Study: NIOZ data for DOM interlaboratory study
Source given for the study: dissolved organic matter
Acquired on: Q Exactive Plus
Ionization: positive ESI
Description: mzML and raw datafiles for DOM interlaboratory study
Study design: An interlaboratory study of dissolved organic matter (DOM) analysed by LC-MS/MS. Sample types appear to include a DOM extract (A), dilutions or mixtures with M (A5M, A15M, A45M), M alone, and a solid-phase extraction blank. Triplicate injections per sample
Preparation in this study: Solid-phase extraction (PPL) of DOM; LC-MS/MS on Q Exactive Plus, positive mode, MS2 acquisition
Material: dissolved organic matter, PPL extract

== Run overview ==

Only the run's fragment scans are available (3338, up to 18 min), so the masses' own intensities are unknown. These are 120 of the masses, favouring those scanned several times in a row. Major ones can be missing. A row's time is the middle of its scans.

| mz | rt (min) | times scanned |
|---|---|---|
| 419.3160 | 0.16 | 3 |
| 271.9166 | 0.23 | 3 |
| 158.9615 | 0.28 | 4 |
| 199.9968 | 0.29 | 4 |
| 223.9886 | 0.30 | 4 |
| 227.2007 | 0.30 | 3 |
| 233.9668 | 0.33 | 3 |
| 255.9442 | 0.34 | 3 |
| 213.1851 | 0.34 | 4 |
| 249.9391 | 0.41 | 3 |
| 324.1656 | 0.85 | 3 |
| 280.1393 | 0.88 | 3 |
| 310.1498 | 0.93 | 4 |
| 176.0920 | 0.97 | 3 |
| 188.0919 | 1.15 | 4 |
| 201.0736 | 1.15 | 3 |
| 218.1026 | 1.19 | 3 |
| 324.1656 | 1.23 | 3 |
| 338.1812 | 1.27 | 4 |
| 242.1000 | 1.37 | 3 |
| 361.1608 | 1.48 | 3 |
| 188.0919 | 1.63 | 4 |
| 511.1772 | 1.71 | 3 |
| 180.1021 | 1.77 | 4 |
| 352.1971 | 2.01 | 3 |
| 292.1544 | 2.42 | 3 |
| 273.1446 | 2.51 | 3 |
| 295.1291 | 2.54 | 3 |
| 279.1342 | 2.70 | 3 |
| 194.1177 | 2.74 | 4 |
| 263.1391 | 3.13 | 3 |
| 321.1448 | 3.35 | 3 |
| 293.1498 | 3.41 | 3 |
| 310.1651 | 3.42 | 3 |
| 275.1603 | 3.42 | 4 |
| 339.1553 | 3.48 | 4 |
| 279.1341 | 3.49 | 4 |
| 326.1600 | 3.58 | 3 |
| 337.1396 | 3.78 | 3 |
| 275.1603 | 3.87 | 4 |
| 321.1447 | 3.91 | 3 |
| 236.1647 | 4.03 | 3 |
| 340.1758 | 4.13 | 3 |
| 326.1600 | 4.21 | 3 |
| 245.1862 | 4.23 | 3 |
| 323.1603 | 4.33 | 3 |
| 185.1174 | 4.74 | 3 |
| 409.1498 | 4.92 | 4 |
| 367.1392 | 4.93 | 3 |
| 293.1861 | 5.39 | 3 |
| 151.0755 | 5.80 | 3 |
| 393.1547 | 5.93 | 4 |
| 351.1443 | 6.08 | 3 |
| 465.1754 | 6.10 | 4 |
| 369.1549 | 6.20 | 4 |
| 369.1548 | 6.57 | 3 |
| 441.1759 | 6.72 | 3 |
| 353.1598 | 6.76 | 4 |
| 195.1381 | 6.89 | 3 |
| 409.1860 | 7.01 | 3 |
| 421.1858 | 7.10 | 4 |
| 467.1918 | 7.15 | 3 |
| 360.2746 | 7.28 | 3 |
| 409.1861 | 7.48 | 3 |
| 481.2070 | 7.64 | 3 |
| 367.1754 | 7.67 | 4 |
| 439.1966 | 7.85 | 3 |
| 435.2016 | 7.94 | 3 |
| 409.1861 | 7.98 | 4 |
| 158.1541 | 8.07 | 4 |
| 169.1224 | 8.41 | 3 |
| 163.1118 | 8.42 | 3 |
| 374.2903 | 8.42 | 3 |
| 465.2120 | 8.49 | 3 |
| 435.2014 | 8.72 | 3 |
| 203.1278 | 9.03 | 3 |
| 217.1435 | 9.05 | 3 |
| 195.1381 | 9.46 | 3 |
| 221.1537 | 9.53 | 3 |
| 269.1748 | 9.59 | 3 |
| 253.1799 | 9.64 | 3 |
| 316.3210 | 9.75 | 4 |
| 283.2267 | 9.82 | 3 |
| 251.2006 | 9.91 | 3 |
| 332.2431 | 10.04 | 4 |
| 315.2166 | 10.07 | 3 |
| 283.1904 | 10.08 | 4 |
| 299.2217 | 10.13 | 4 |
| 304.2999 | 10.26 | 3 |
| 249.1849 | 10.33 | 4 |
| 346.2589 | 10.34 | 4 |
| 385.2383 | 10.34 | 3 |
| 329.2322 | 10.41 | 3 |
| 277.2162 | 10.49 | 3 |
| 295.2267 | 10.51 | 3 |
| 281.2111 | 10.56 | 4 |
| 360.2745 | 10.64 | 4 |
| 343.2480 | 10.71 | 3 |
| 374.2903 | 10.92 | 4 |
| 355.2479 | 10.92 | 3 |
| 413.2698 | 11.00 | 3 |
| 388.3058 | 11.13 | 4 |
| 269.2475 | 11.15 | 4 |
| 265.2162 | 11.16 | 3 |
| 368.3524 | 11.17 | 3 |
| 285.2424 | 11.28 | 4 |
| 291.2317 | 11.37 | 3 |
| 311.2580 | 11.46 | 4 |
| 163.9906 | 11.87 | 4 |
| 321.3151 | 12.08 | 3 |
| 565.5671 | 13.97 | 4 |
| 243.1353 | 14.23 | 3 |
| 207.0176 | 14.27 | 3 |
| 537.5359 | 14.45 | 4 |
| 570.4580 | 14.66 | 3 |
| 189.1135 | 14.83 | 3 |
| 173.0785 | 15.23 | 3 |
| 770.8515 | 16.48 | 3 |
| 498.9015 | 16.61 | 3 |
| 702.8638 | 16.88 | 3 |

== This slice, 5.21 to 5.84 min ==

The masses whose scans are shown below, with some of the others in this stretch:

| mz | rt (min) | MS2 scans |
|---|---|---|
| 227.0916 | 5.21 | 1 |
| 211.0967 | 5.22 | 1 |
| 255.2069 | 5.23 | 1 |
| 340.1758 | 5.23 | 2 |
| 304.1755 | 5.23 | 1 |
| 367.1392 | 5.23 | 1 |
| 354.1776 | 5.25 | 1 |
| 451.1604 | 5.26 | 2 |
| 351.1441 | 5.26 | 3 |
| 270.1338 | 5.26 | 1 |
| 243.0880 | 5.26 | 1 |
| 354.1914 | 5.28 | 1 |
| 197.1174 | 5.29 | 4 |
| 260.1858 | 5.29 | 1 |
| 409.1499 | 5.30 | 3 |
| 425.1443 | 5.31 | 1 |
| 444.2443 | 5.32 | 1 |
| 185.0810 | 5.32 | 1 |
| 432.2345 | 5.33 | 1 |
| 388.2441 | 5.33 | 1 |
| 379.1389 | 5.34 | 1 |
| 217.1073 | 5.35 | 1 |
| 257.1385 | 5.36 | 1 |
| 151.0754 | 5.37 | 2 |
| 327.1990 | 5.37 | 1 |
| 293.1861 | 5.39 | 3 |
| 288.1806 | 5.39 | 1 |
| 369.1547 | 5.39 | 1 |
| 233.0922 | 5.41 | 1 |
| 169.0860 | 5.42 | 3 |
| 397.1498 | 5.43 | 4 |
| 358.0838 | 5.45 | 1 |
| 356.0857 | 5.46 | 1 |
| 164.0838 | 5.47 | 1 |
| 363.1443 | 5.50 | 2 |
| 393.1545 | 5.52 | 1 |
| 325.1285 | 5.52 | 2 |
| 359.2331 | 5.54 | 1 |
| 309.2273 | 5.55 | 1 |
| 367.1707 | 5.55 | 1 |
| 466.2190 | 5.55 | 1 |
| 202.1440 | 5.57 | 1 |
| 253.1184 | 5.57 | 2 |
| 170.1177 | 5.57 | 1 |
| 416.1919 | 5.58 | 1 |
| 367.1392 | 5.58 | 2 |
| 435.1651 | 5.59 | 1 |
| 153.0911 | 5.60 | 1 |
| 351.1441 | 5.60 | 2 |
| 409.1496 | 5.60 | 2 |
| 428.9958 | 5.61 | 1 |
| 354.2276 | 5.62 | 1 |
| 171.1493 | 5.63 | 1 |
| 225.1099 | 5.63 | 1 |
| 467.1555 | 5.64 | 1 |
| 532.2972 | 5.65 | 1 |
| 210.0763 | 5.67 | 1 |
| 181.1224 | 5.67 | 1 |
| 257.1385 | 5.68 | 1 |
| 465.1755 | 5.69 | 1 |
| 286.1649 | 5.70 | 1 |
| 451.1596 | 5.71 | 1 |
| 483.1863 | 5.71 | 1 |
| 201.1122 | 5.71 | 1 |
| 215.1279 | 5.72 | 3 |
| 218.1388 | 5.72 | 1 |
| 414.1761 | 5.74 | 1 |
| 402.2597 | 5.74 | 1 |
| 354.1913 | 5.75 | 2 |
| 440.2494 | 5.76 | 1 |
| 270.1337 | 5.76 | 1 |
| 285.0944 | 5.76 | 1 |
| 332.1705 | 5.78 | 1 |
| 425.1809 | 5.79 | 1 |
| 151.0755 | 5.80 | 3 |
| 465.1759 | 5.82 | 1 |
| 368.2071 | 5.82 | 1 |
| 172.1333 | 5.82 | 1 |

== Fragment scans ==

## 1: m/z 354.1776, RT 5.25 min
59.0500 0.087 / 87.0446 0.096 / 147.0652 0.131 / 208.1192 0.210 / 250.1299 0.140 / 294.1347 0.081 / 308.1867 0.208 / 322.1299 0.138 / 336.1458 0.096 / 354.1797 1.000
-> Precursor loses C6H10O4 to 208.1192. By mass alone: 87.0446 C4H7O2+.

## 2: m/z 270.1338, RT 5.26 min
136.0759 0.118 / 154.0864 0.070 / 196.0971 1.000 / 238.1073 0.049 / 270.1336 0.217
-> Ion formula C13H20NO5+; adduct and structure open.
Annotated peaks: 270.1336: precursor | 238.1073: C12H16NO4+ (loss of CH4O) | 196.0971: C10H14NO3+ (loss of C3H6O2) | 154.0864: C8H12NO2+ | 136.0759: C8H10NO+

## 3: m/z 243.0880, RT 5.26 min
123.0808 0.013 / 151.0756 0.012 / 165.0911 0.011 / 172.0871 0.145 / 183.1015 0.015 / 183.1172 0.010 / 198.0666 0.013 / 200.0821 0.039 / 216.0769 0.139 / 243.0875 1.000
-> [M+H]+ of C12H10N4O2; best candidate, uncertain: lumichrome, Cc1cc2nc3[nH]c(=O)[nH]c(=O)c3nc2cc1C. Likely class: Pteridines and derivatives.
Annotated peaks: 243.0875: precursor | 216.0769: C11H10N3O2+ (loss of HCN) | 200.0821: C11H10N3O+ (loss of HNCO) | 198.0666: C11H8N3O+ (loss of CH3NO) | 172.0871: C10H10N3+ (loss of C2HNO2)
Structure candidates for C12H10N4O2 [M+H]+, most likely first: lumichrome, Cc1cc2nc3[nH]c(=O)[nH]c(=O)c3nc2cc1C: 0.64 | 8,9-dimethyl-1H-pyrimido[5,4-c]cinnoline-2,4-dione, Cc1cc2nnc3c(=O)[nH]c(=O)[nH]c3c2cc1C: 0.07 | not listed: 0.29

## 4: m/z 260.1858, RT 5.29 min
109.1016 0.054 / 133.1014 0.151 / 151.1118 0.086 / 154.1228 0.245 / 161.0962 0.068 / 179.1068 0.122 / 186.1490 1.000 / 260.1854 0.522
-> Ion formula C13H26NO4+; adduct and structure open.
Annotated peaks: 260.1854: precursor | 186.1490: C10H20NO2+ (loss of C3H6O2) | 179.1068: C11H15O2+ | 161.0962: C11H13O+ | 154.1228: C9H16NO+ | 151.1118: C10H15O+ | 133.1014: C10H13+ | 109.1016: C8H13+

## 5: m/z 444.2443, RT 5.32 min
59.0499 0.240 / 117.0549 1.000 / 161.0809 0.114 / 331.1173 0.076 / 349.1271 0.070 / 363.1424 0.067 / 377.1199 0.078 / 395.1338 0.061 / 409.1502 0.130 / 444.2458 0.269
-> [M+NH4]+ of C18H34O11; a weak lead is COC(=O)COCCOCCOCCOCCOCCOCCOCC(=O)OC or something close to it.
Annotated peaks: 444.2458: precursor | 161.0809: C7H13O4+ | 117.0549: C5H9O3+ | 59.0499: C3H7O+
Structure candidates for C18H34O11 [M+NH4]+, most likely first: COC(=O)COCCOCCOCCOCCOCCOCCOCC(=O)OC: 0.33 | O=C(O)CCOCCOCCOCCOCCOCCOCCOCCC(=O)O: 0.04 | not listed: 0.63

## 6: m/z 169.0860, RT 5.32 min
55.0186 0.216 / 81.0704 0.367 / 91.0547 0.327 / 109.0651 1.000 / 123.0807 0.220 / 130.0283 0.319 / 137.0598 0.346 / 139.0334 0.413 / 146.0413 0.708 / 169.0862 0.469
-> Ion formula C9H13O3+; adduct and structure open.
Annotated peaks: 169.0862: precursor | 137.0598: C8H9O2+ (loss of CH4O) | 123.0807: C8H11O+ (loss of CH2O2) | 109.0651: C7H9O+ (loss of C2H4O2) | 91.0547: C7H7+ (loss of C2H6O3) | 81.0704: C6H9+ (loss of C3H4O3) | 55.0186: C3H3O+

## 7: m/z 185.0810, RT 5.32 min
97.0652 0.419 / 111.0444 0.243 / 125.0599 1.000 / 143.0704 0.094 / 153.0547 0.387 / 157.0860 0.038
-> Ion formula C9H13O4+; adduct and structure open.
Annotated peaks: 153.0547: C8H9O3+ (loss of CH4O) | 143.0704: C7H11O3+ (loss of C2H2O) | 125.0599: C7H9O2+ (loss of C2H4O2) | 111.0444: C6H7O2+ (loss of C3H6O2) | 97.0652: C6H9O+ (loss of C3H4O3)

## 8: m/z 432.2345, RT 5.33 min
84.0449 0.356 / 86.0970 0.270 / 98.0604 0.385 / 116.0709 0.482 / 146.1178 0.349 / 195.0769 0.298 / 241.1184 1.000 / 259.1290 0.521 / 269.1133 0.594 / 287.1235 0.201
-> Likely formula C19H33N3O8 ([M+H]+, ion C19H34N3O8+).
Annotated peaks: 269.1133: C12H17N2O5+ | 259.1290: C11H19N2O5+ | 241.1184: C11H17N2O4+ | 195.0769: C9H11N2O3+ | 146.1178: C7H16NO2+ | 116.0709: C5H10NO2+ | 98.0604: C5H8NO+ | 86.0970: C5H12N+ | 84.0449: C4H6NO+

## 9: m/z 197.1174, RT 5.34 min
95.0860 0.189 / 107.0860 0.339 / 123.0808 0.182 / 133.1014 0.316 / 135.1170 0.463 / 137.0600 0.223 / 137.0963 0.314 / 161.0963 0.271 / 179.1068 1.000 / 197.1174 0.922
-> [M+H]+ of C11H16O3; best candidate, uncertain: Loliolide, CC1(C)CC(O)CC2(C)OC(=O)C=C12.
Annotated peaks: 197.1174: precursor | 179.1068: C11H15O2+ (loss of H2O) | 161.0963: C11H13O+ (loss of 2 H2O) | 137.0963: C9H13O+ (loss of C2H4O2) | 137.0600: C8H9O2+ (loss of C3H8O) | 135.1170: C10H15+ (loss of CH2O3) | 133.1014: C10H13+ (loss of CH2O2 + H2O) | 123.0808: C8H11O+ (loss of C3H6O2) | 107.0860: C8H11+ (loss of C3H6O3) | 95.0860: C7H11+
Structure candidates for C11H16O3 [M+H]+, most likely first: Loliolide, CC1(C)CC(O)CC2(C)OC(=O)C=C12: 0.70 | not listed: 0.30

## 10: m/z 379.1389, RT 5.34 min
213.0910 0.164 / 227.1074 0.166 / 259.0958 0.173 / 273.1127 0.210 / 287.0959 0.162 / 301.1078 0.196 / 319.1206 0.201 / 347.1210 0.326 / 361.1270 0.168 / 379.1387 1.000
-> Ion formula C19H23O8+; adduct and structure open. This scan alone may not settle the call.

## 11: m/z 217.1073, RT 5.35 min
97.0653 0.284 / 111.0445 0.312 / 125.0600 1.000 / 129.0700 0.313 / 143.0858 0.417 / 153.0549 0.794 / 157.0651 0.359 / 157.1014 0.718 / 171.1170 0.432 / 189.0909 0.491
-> Ion formula probably C10H17O5+. The call may need more than this one scan.

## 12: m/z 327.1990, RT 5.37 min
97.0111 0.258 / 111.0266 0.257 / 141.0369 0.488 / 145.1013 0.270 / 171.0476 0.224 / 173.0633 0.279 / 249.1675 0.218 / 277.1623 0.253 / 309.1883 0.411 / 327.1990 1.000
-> Ion formula C18H31O3S+; adduct and structure open.
Annotated peaks: 327.1990: precursor | 309.1883: C18H29O2S+ (loss of H2O) | 277.1623: C17H25OS+ | 249.1675: C16H25S+ (loss of C2H6O3) | 173.0633: C8H13O2S+ | 171.0476: C8H11O2S+ | 145.1013: C11H13+ | 141.0369: C7H9OS+ | 111.0266: C6H7S+ | 97.0111: C5H5S+

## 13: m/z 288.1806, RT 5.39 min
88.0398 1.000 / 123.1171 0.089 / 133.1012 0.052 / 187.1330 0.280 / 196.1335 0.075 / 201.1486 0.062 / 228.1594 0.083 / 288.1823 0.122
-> Likely formula C14H25NO5 ([M+H]+, ion C14H26NO5+). Likely class: Carboxylic acids and derivatives.
Annotated peaks: 288.1823: precursor | 228.1594: C12H22NO3+ (loss of C2H4O2) | 201.1486: C11H21O3+ (loss of C3H5NO2) | 196.1335: C11H18NO2+ (loss of C3H8O3) | 187.1330: C10H19O3+ | 133.1012: C10H13+ | 123.1171: C9H15+ | 88.0398: C3H6NO2+

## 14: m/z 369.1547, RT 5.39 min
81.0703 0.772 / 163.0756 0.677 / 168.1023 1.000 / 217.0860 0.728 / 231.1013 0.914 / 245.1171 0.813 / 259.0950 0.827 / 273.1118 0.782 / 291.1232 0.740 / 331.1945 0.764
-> Ion formula probably C18H25O8+.
Annotated peaks: 291.1232: C16H19O5+ (loss of C2H6O3) | 245.1171: C15H17O3+ | 217.0860: C13H13O3+ | 163.0756: C10H11O2+ | 81.0703: C6H9+
Structure candidates for C18H24O8 [M+H]+, most likely first: COCC1=C2C(=CC3(C)CCC(O)(O3)C(C)(O)CC2OC(C)=O)OC1=O: 0.10 | tetramethyl adamantane-1,3,5,7-tetracarboxylate, COC(=O)C12CC3(C(=O)OC)CC(C(=O)OC)(C1)CC(C(=O)OC)(C2)C3: 0.03 | not listed: 0.87

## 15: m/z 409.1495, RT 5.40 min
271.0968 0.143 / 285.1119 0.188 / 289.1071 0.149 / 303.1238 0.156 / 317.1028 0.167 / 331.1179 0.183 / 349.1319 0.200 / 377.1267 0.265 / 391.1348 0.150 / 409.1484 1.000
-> Likely formula C20H24O9 ([M+H]+, ion C20H25O9+).
Annotated peaks: 409.1484: precursor | 331.1179: C18H19O6+ (loss of C2H6O3) | 317.1028: C17H17O6+ (loss of C3H8O3) | 303.1238: C17H19O5+ | 289.1071: C16H17O5+ | 271.0968: C16H15O4+

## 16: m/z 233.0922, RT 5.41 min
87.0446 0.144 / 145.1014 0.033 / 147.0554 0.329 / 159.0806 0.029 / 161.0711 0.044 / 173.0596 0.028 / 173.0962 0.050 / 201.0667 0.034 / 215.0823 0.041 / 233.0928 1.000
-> Likely formula C12H12N2O3 ([M+H]+, ion C12H13N2O3+).
Annotated peaks: 233.0928: precursor | 215.0823: C12H11N2O2+ (loss of H2O) | 201.0667: C11H9N2O2+ (loss of CH4O) | 173.0596: C11H9O2+ (loss of CH4N2O) | 161.0711: C9H9N2O+ (loss of C3H4O2) | 159.0806: C11H11O+ (loss of CH2N2O2) | 147.0554: C8H7N2O+ (loss of C4H6O2) | 145.1014: C11H13+ (loss of CN2O3) | 87.0446: C4H7O2+
Structure candidates for C12H12N2O3 [M+H]+, most likely first: methyl 3-(4-oxoquinazolin-3-yl)propanoate, COC(=O)CCn1cnc2ccccc2c1=O: 0.23 | not listed: 0.77

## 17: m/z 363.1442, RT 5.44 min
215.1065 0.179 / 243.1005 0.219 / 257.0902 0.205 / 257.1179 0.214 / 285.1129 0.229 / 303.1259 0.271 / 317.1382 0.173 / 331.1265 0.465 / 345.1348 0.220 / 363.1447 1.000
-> Likely formula C19H22O7 ([M+H]+, ion C19H23O7+).

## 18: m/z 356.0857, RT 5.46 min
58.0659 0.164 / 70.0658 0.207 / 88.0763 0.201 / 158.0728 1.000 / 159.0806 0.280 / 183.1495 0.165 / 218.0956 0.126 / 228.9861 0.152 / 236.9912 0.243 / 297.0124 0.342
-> Ranked ion formulas (unconfirmed): C12H19KN3O7+ 0.18. Precursor loses C3H9N to 297.0124. By mass alone: 88.0763 C4H10NO+, 70.0658 C4H8N+.

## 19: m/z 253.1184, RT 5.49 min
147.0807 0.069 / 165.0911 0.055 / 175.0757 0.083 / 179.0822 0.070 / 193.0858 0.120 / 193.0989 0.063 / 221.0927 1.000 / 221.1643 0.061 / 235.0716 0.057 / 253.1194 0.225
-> Likely formula C12H16N2O4 ([M+H]+, ion C12H17N2O4+).
Annotated peaks: 253.1194: precursor | 221.0927: C11H13N2O3+ (loss of CH4O) | 193.0858: C11H13O3+ (loss of CH4N2O) | 179.0822: C9H11N2O2+ (loss of C3H6O2) | 175.0757: C11H11O2+ (loss of CH6N2O2) | 165.0911: C10H13O2+ (loss of C2H4N2O2) | 147.0807: C10H11O+

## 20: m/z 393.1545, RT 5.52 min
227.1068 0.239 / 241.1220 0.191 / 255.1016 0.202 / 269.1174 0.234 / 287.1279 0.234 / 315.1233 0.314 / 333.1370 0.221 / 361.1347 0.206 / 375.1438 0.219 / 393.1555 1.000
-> Ion formula C20H25O8+; adduct and structure open.
Annotated peaks: 393.1555: precursor | 375.1438: C20H23O7+ (loss of H2O) | 315.1233: C18H19O5+ (loss of C2H6O3) | 287.1279: C17H19O4+ | 269.1174: C17H17O3+ | 255.1016: C16H15O3+ | 227.1068: C15H15O2+

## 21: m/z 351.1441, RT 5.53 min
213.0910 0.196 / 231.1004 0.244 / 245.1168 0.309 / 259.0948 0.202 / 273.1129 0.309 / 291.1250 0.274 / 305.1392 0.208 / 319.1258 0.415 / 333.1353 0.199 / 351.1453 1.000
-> Likely formula C18H22O7 ([M+H]+, ion C18H23O7+).
Annotated peaks: 351.1453: precursor | 333.1353: C18H21O6+ (loss of H2O) | 305.1392: C17H21O5+ (loss of CH2O2) | 273.1129: C16H17O4+ (loss of C2H6O3) | 213.0910: C14H13O2+

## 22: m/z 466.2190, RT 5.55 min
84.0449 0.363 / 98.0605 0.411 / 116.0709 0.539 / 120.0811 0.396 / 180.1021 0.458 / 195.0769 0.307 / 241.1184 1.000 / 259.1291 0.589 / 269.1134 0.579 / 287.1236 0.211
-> Ranked ion formulas (unconfirmed): C22H32N3O8+ 0.16. By mass alone: 120.0811 C8H10N+, 116.0709 C5H10NO2+, 98.0605 C5H8NO+, 84.0449 C4H6NO+.

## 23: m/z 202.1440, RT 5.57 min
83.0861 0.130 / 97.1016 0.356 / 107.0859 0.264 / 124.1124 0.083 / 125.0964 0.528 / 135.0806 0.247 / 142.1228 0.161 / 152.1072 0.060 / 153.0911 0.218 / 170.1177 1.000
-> Likely formula C10H19NO3 ([M+H]+, ion C10H20NO3+). Likely class: Fatty Acyls.
Annotated peaks: 170.1177: C9H16NO2+ (loss of CH4O) | 153.0911: C9H13O2+ | 152.1072: C9H14NO+ | 142.1228: C8H16NO+ (loss of C2H4O2) | 135.0806: C9H11O+ | 125.0964: C8H13O+ (loss of C2H7NO2) | 124.1124: C8H14N+ (loss of C2H6O3) | 107.0859: C8H11+ | 97.1016: C7H13+ | 83.0861: C6H11+
Structure candidates for C10H19NO3 [M+H]+, most likely first: methyl 9-amino-9-oxononanoate, COC(=O)CCCCCCCC(N)=O: 0.42 | 10-amino-10-oxodecanoic acid, NC(=O)CCCCCCCCC(=O)O: 0.03 | 8-amino-3,6-dimethyl-8-oxooctanoic acid, CC(CCC(C)CC(=O)O)CC(N)=O: 0.03 | not listed: 0.52

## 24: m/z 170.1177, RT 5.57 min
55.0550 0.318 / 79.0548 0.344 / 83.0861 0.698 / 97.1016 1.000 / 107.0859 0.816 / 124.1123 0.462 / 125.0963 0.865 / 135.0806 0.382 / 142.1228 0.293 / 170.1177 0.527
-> Level 3: related to the [M+H-H2O]+ ion of Azelaic acid, O=C(O)CCCCCCCC(=O)O, with +HN -O (-0.9840 Da). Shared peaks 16, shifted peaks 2. Ion formula C9H16NO2+. The link is tentative.
Annotated peaks: 170.1177: precursor | 135.0806: C9H11O+ (loss of H2O + NH3) | 125.0963: C8H13O+ (loss of CH3NO) | 124.1123: C8H14N+ (loss of CH2O2) | 107.0859: C8H11+ (loss of CH5NO2) | 97.1016: C7H13+ (loss of C2H3NO2) | 83.0861: C6H11+ (loss of C3H5NO2) | 79.0548: C6H7+ (loss of C3H9NO2) | 55.0550: C4H7+

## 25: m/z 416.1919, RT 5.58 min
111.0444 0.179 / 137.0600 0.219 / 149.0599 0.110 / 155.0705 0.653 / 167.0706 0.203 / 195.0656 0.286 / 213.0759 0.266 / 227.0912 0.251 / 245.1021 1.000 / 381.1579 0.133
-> Likely formula C19H26O9 ([M+NH4]+, ion C19H30NO9+).
Annotated peaks: 245.1021: C11H17O6+ | 227.0912: C11H15O5+ | 213.0759: C10H13O5+ | 195.0656: C10H11O4+ | 167.0706: C9H11O3+ | 155.0705: C8H11O3+ | 149.0599: C9H9O2+ | 137.0600: C8H9O2+ | 111.0444: C6H7O2+

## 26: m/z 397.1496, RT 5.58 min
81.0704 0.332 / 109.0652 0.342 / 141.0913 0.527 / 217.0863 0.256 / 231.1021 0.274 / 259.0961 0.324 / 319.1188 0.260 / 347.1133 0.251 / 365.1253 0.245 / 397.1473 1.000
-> Precursor loses CH4O to 365.1253, C6H12O6 to 217.0863. By mass alone: 141.0913 C8H13O2+, 109.0652 C7H9O+, 81.0704 C6H9+.

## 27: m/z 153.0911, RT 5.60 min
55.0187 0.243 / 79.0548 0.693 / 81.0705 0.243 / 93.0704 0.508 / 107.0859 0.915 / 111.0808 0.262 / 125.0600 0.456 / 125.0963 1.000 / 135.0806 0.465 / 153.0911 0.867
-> Ion formula C9H13O2+; adduct and structure open. Possibly formed in the source.
Annotated peaks: 153.0911: precursor | 135.0806: C9H11O+ (loss of H2O) | 125.0963: C8H13O+ (loss of CO) | 125.0600: C7H9O2+ (loss of C2H4) | 111.0808: C7H11O+ (loss of C2H2O) | 107.0859: C8H11+ (loss of CH2O2) | 93.0704: C7H9+ (loss of C2H4O2) | 81.0705: C6H9+ (loss of C3H4O2) | 79.0548: C6H7+ (loss of C3H6O2) | 55.0187: C3H3O+ (loss of C6H10O)

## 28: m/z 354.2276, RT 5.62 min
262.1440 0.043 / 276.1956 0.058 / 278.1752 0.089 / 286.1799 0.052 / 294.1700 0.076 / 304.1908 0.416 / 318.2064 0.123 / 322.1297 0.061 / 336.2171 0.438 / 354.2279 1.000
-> Ion formula C19H32NO5+; adduct and structure open.
Annotated peaks: 354.2279: precursor | 336.2171: C19H30NO4+ (loss of H2O) | 318.2064: C19H28NO3+ (loss of 2 H2O) | 304.1908: C18H26NO3+ | 294.1700: C16H24NO4+ (loss of C3H8O) | 278.1752: C16H24NO3+ (loss of C3H8O2)

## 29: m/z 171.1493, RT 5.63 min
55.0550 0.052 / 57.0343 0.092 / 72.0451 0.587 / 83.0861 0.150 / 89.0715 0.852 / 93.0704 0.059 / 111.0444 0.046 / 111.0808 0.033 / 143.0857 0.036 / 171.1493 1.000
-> Likely formula C9H18N2O ([M+H]+, ion C9H19N2O+).
Annotated peaks: 171.1493: precursor | 93.0704: C7H9+ | 89.0715: C3H9N2O+ (loss of C6H10) | 83.0861: C6H11+ (loss of C3H8N2O) | 72.0451: C3H6NO+ (loss of C6H13N) | 57.0343: C3H5O+ | 55.0550: C4H7+
Structure candidates for C9H18N2O [M+H]+, most likely first: 3-Cyclohexyl-1,1-dimethylurea, CN(C)C(=O)NC1CCCCC1: 0.24 | not listed: 0.76

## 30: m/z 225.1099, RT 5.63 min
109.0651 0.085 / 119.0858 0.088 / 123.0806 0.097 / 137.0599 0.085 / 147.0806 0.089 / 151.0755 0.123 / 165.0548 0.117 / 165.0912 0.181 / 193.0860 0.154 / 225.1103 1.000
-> Ion formula probably C10H18NaO4+.
Annotated peaks: 225.1103: precursor | 165.0912: C10H13O2+ | 151.0755: C9H11O2+ | 147.0806: C10H11O+ | 137.0599: C8H9O2+ | 123.0806: C8H11O+ | 119.0858: C9H11+ | 109.0651: C7H9O+

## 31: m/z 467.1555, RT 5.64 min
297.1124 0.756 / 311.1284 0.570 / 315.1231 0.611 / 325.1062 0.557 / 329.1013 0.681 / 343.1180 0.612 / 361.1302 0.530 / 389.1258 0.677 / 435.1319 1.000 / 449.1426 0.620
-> Ion formula C22H27O11+; adduct and structure open.
Annotated peaks: 361.1302: C19H21O7+ | 343.1180: C19H19O6+ | 315.1231: C18H19O5+ | 311.1284: C19H19O4+ | 297.1124: C18H17O4+

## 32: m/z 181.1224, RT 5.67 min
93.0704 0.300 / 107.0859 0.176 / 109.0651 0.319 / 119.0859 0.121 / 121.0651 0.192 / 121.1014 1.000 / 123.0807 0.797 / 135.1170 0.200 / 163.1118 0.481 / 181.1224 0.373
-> Ion formula C11H17O2+; adduct and structure open.
Annotated peaks: 181.1224: precursor | 163.1118: C11H15O+ (loss of H2O) | 135.1170: C10H15+ (loss of CH2O2) | 123.0807: C8H11O+ (loss of C3H6O) | 121.1014: C9H13+ (loss of C2H4O2) | 121.0651: C8H9O+ (loss of C3H8O) | 119.0859: C9H11+ (loss of C2H6O2) | 109.0651: C7H9O+ (loss of C4H8O) | 107.0859: C8H11+ (loss of C3H6O2) | 93.0704: C7H9+ (loss of C4H8O2)

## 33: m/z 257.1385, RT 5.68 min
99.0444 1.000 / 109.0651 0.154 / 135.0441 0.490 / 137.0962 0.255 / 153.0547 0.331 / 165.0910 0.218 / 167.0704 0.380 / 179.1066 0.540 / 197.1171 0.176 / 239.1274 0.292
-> Likely formula C13H20O5 ([M+H]+, ion C13H21O5+).
Annotated peaks: 197.1171: C11H17O3+ (loss of C2H4O2) | 179.1066: C11H15O2+ (loss of C2H6O3) | 167.0704: C9H11O3+ (loss of C4H10O2) | 165.0910: C10H13O2+ (loss of C3H8O3) | 153.0547: C8H9O3+ | 137.0962: C9H13O+ | 135.0441: C8H7O2+ | 109.0651: C7H9O+ | 99.0444: C5H7O2+

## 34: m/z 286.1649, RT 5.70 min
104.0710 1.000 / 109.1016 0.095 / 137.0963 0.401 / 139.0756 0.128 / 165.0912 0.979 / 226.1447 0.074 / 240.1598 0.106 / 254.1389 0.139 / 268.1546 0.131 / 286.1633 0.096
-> Ion formula C14H24NO5+; adduct and structure open.
Annotated peaks: 286.1633: precursor | 268.1546: C14H22NO4+ (loss of H2O) | 254.1389: C13H20NO4+ (loss of CH4O) | 240.1598: C13H22NO3+ (loss of CH2O2) | 226.1447: C12H20NO3+ (loss of C2H4O2) | 165.0912: C10H13O2+ | 139.0756: C8H11O2+ | 137.0963: C9H13O+ | 109.1016: C8H13+ | 104.0710: C4H10NO2+

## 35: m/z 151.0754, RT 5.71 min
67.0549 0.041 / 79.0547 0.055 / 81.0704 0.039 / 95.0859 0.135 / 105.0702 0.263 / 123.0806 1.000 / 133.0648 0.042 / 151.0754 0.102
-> Ion formula C9H11O2+; adduct and structure open.
Annotated peaks: 151.0754: precursor | 133.0648: C9H9O+ (loss of H2O) | 123.0806: C8H11O+ (loss of CO) | 105.0702: C8H9+ (loss of CH2O2) | 95.0859: C7H11+ (loss of C2O2) | 79.0547: C6H7+ (loss of C3H4O2) | 67.0549: C5H7+ (loss of C4H4O2)

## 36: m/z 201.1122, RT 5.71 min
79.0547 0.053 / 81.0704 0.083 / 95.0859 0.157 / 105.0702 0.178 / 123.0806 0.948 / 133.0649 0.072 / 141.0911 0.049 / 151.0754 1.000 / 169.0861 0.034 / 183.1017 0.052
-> Ion formula C10H17O4+; adduct and structure open.
Annotated peaks: 183.1017: C10H15O3+ (loss of H2O) | 151.0754: C9H11O2+ | 141.0911: C8H13O2+ (loss of C2H4O2) | 133.0649: C9H9O+ | 123.0806: C8H11O+ (loss of C2H6O3) | 105.0702: C8H9+ | 95.0859: C7H11+ | 81.0704: C6H9+ | 79.0547: C6H7+

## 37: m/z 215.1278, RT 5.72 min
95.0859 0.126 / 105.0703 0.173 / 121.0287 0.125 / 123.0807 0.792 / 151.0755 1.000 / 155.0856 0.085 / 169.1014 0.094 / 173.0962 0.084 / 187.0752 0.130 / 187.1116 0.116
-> Likely formula C11H18O4 ([M+H]+, ion C11H19O4+).
Annotated peaks: 151.0755: C9H11O2+ | 123.0807: C8H11O+ (loss of C3H8O3) | 105.0703: C8H9+ | 95.0859: C7H11+

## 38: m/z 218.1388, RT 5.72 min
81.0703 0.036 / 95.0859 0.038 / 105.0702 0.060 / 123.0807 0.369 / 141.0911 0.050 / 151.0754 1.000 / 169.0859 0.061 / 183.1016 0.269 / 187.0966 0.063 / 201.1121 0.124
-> Ion formula C10H20NO4+; adduct and structure open.
Annotated peaks: 201.1121: C10H17O4+ (loss of NH3) | 187.0966: C9H15O4+ (loss of CH5N) | 183.1016: C10H15O3+ (loss of H2O + NH3) | 169.0859: C9H13O3+ | 151.0754: C9H11O2+ | 141.0911: C8H13O2+ (loss of C2H7NO2) | 123.0807: C8H11O+ | 105.0702: C8H9+

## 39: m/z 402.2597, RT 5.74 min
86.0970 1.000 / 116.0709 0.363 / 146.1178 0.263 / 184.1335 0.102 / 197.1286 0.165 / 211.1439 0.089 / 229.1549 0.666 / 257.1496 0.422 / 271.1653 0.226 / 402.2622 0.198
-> Likely formula C19H35N3O6 ([M+H]+, ion C19H36N3O6+).
Annotated peaks: 402.2622: precursor | 271.1653: C13H23N2O4+ | 257.1496: C12H21N2O4+ | 229.1549: C11H21N2O3+ | 211.1439: C11H19N2O2+ | 197.1286: C10H17N2O2+ | 184.1335: C10H18NO2+ | 146.1178: C7H16NO2+ | 116.0709: C5H10NO2+ | 86.0970: C5H12N+

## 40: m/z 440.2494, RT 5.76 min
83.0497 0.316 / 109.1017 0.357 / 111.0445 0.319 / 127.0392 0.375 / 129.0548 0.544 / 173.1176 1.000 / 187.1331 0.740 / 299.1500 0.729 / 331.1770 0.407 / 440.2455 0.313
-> Ranked ion formulas (unconfirmed): C19H38NO10+ 0.71. If C19H38NO10+: fragments: 331.1770 C16H27O7+, 187.1331 C10H19O3+, 173.1176 C9H17O3+, 129.0548 C6H9O3+, 127.0392 C6H7O3+, 111.0445 C6H7O2+, 109.1017 C8H13+, 83.0497 C5H7O+.

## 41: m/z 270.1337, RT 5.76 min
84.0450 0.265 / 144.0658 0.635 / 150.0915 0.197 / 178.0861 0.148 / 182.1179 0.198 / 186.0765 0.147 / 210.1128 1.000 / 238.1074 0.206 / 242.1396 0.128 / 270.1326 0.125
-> Ion formula C13H20NO5+; adduct and structure open.
Annotated peaks: 270.1326: precursor | 242.1396: C12H20NO4+ (loss of CO) | 238.1074: C12H16NO4+ (loss of CH4O) | 210.1128: C11H16NO3+ (loss of C2H4O2) | 186.0765: C8H12NO4+ (loss of C5H8O) | 182.1179: C10H16NO2+ (loss of C3H4O3) | 178.0861: C10H12NO2+ (loss of C3H8O3) | 150.0915: C9H12NO+ | 144.0658: C6H10NO3+ | 84.0450: C4H6NO+

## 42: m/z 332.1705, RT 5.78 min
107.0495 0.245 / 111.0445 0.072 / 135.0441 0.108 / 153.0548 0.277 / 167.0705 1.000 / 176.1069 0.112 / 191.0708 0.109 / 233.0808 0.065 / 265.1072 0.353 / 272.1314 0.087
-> Likely formula C15H22O7 ([M+NH4]+, ion C15H26NO7+).
Annotated peaks: 265.1072: C14H17O5+ | 233.0808: C13H13O4+ | 176.1069: C11H14NO+ | 167.0705: C9H11O3+ | 153.0548: C8H9O3+ | 135.0441: C8H7O2+ | 111.0445: C6H7O2+ | 107.0495: C7H7O+

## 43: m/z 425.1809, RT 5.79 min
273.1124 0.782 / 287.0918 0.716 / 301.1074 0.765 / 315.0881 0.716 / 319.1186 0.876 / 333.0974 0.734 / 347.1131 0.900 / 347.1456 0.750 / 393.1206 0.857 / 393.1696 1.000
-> Ion formula probably C21H29O9+.

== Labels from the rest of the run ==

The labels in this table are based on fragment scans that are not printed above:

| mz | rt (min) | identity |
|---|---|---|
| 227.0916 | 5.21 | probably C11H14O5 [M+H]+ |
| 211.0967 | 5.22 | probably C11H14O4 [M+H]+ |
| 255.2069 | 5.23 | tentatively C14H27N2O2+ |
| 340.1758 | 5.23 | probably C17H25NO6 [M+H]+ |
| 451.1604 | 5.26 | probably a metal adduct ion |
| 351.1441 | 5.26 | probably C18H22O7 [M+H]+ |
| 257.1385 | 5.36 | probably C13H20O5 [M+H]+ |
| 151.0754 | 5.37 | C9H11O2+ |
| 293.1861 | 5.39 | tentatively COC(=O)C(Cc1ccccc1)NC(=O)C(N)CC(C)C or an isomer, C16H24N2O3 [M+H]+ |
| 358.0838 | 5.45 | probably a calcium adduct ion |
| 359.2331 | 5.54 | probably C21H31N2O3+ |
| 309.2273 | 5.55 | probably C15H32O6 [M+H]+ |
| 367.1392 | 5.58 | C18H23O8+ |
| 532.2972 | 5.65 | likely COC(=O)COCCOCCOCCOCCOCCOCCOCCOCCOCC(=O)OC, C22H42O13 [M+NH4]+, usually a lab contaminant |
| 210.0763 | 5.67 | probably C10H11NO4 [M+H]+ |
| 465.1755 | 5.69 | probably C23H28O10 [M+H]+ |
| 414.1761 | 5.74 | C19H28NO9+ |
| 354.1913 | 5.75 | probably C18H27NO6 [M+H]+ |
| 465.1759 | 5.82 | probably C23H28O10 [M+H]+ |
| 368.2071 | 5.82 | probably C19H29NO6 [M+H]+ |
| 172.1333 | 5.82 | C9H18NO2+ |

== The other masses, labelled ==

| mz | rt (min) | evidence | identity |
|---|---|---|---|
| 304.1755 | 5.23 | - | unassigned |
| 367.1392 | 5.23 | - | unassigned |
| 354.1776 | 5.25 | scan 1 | unassigned |
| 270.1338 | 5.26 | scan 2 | C13H20NO5+ |
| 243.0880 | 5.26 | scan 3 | tentatively lumichrome, C12H10N4O2 [M+H]+ |
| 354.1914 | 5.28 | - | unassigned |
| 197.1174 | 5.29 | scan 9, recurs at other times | tentatively Loliolide, C11H16O3 [M+H]+ (perhaps background, or a peak's tail) |
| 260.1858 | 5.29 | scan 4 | C13H26NO4+ |
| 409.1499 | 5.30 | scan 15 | probably C20H24O9 [M+H]+ |
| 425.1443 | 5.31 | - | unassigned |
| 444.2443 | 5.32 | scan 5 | tentatively COC(=O)COCCOCCOCCOCCOCCOCCOCC(=O)OC or an isomer, C18H34O11 [M+NH4]+, usually a lab contaminant |
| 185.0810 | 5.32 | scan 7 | C9H13O4+ |
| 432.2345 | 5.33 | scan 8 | probably C19H33N3O8 [M+H]+ |
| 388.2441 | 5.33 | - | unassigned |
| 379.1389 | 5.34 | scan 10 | probably C19H23O8+ |
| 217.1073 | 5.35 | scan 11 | tentatively C10H17O5+ |
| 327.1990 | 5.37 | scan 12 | C18H31O3S+ |
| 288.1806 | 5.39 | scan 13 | probably C14H25NO5 [M+H]+ |
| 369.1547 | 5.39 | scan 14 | tentatively C18H25O8+ |
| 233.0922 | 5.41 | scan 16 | probably C12H12N2O3 [M+H]+ |
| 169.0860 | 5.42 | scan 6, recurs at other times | C9H13O3+ (perhaps background, or a peak's tail) |
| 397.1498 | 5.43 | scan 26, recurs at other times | unassigned (perhaps background, or a peak's tail) |
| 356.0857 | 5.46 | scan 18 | unassigned |
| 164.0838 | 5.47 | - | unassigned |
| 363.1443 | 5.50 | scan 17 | probably C19H22O7 [M+H]+ |
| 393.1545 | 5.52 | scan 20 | C20H25O8+ |
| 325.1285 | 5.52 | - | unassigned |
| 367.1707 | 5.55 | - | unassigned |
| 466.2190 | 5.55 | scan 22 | unassigned |
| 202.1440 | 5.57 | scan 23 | probably C10H19NO3 [M+H]+ |
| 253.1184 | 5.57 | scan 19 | probably C12H16N2O4 [M+H]+ |
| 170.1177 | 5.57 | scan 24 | C9H16NO2+ |
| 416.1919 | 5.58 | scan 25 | probably C19H26O9 [M+NH4]+ |
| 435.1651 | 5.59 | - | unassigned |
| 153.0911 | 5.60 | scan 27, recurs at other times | C9H13O2+ (perhaps background, or a peak's tail) |
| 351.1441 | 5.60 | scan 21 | probably C18H22O7 [M+H]+ |
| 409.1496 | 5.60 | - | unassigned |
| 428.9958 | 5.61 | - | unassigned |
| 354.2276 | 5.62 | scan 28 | C19H32NO5+ |
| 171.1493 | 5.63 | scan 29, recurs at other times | probably C9H18N2O [M+H]+ (perhaps background, or a peak's tail) |
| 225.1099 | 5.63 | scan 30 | tentatively C10H18NaO4+ |
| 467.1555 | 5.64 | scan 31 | C22H27O11+ |
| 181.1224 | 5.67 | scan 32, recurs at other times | C11H17O2+ (perhaps background, or a peak's tail) |
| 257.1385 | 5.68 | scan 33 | probably C13H20O5 [M+H]+ |
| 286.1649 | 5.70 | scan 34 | C14H24NO5+ |
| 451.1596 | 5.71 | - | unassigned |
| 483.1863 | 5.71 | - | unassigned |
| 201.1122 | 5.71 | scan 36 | C10H17O4+ |
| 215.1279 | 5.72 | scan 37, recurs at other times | probably C11H18O4 [M+H]+ (perhaps background, or a peak's tail) |
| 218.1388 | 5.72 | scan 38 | C10H20NO4+ |
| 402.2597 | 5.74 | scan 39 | probably C19H35N3O6 [M+H]+ |
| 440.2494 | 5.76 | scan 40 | unassigned |
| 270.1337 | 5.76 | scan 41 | C13H20NO5+ |
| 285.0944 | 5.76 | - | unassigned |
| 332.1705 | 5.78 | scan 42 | probably C15H22O7 [M+NH4]+ |
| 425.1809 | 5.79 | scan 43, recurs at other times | tentatively C21H29O9+ (perhaps background, or a peak's tail) |
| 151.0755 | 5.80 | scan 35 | C9H11O2+ |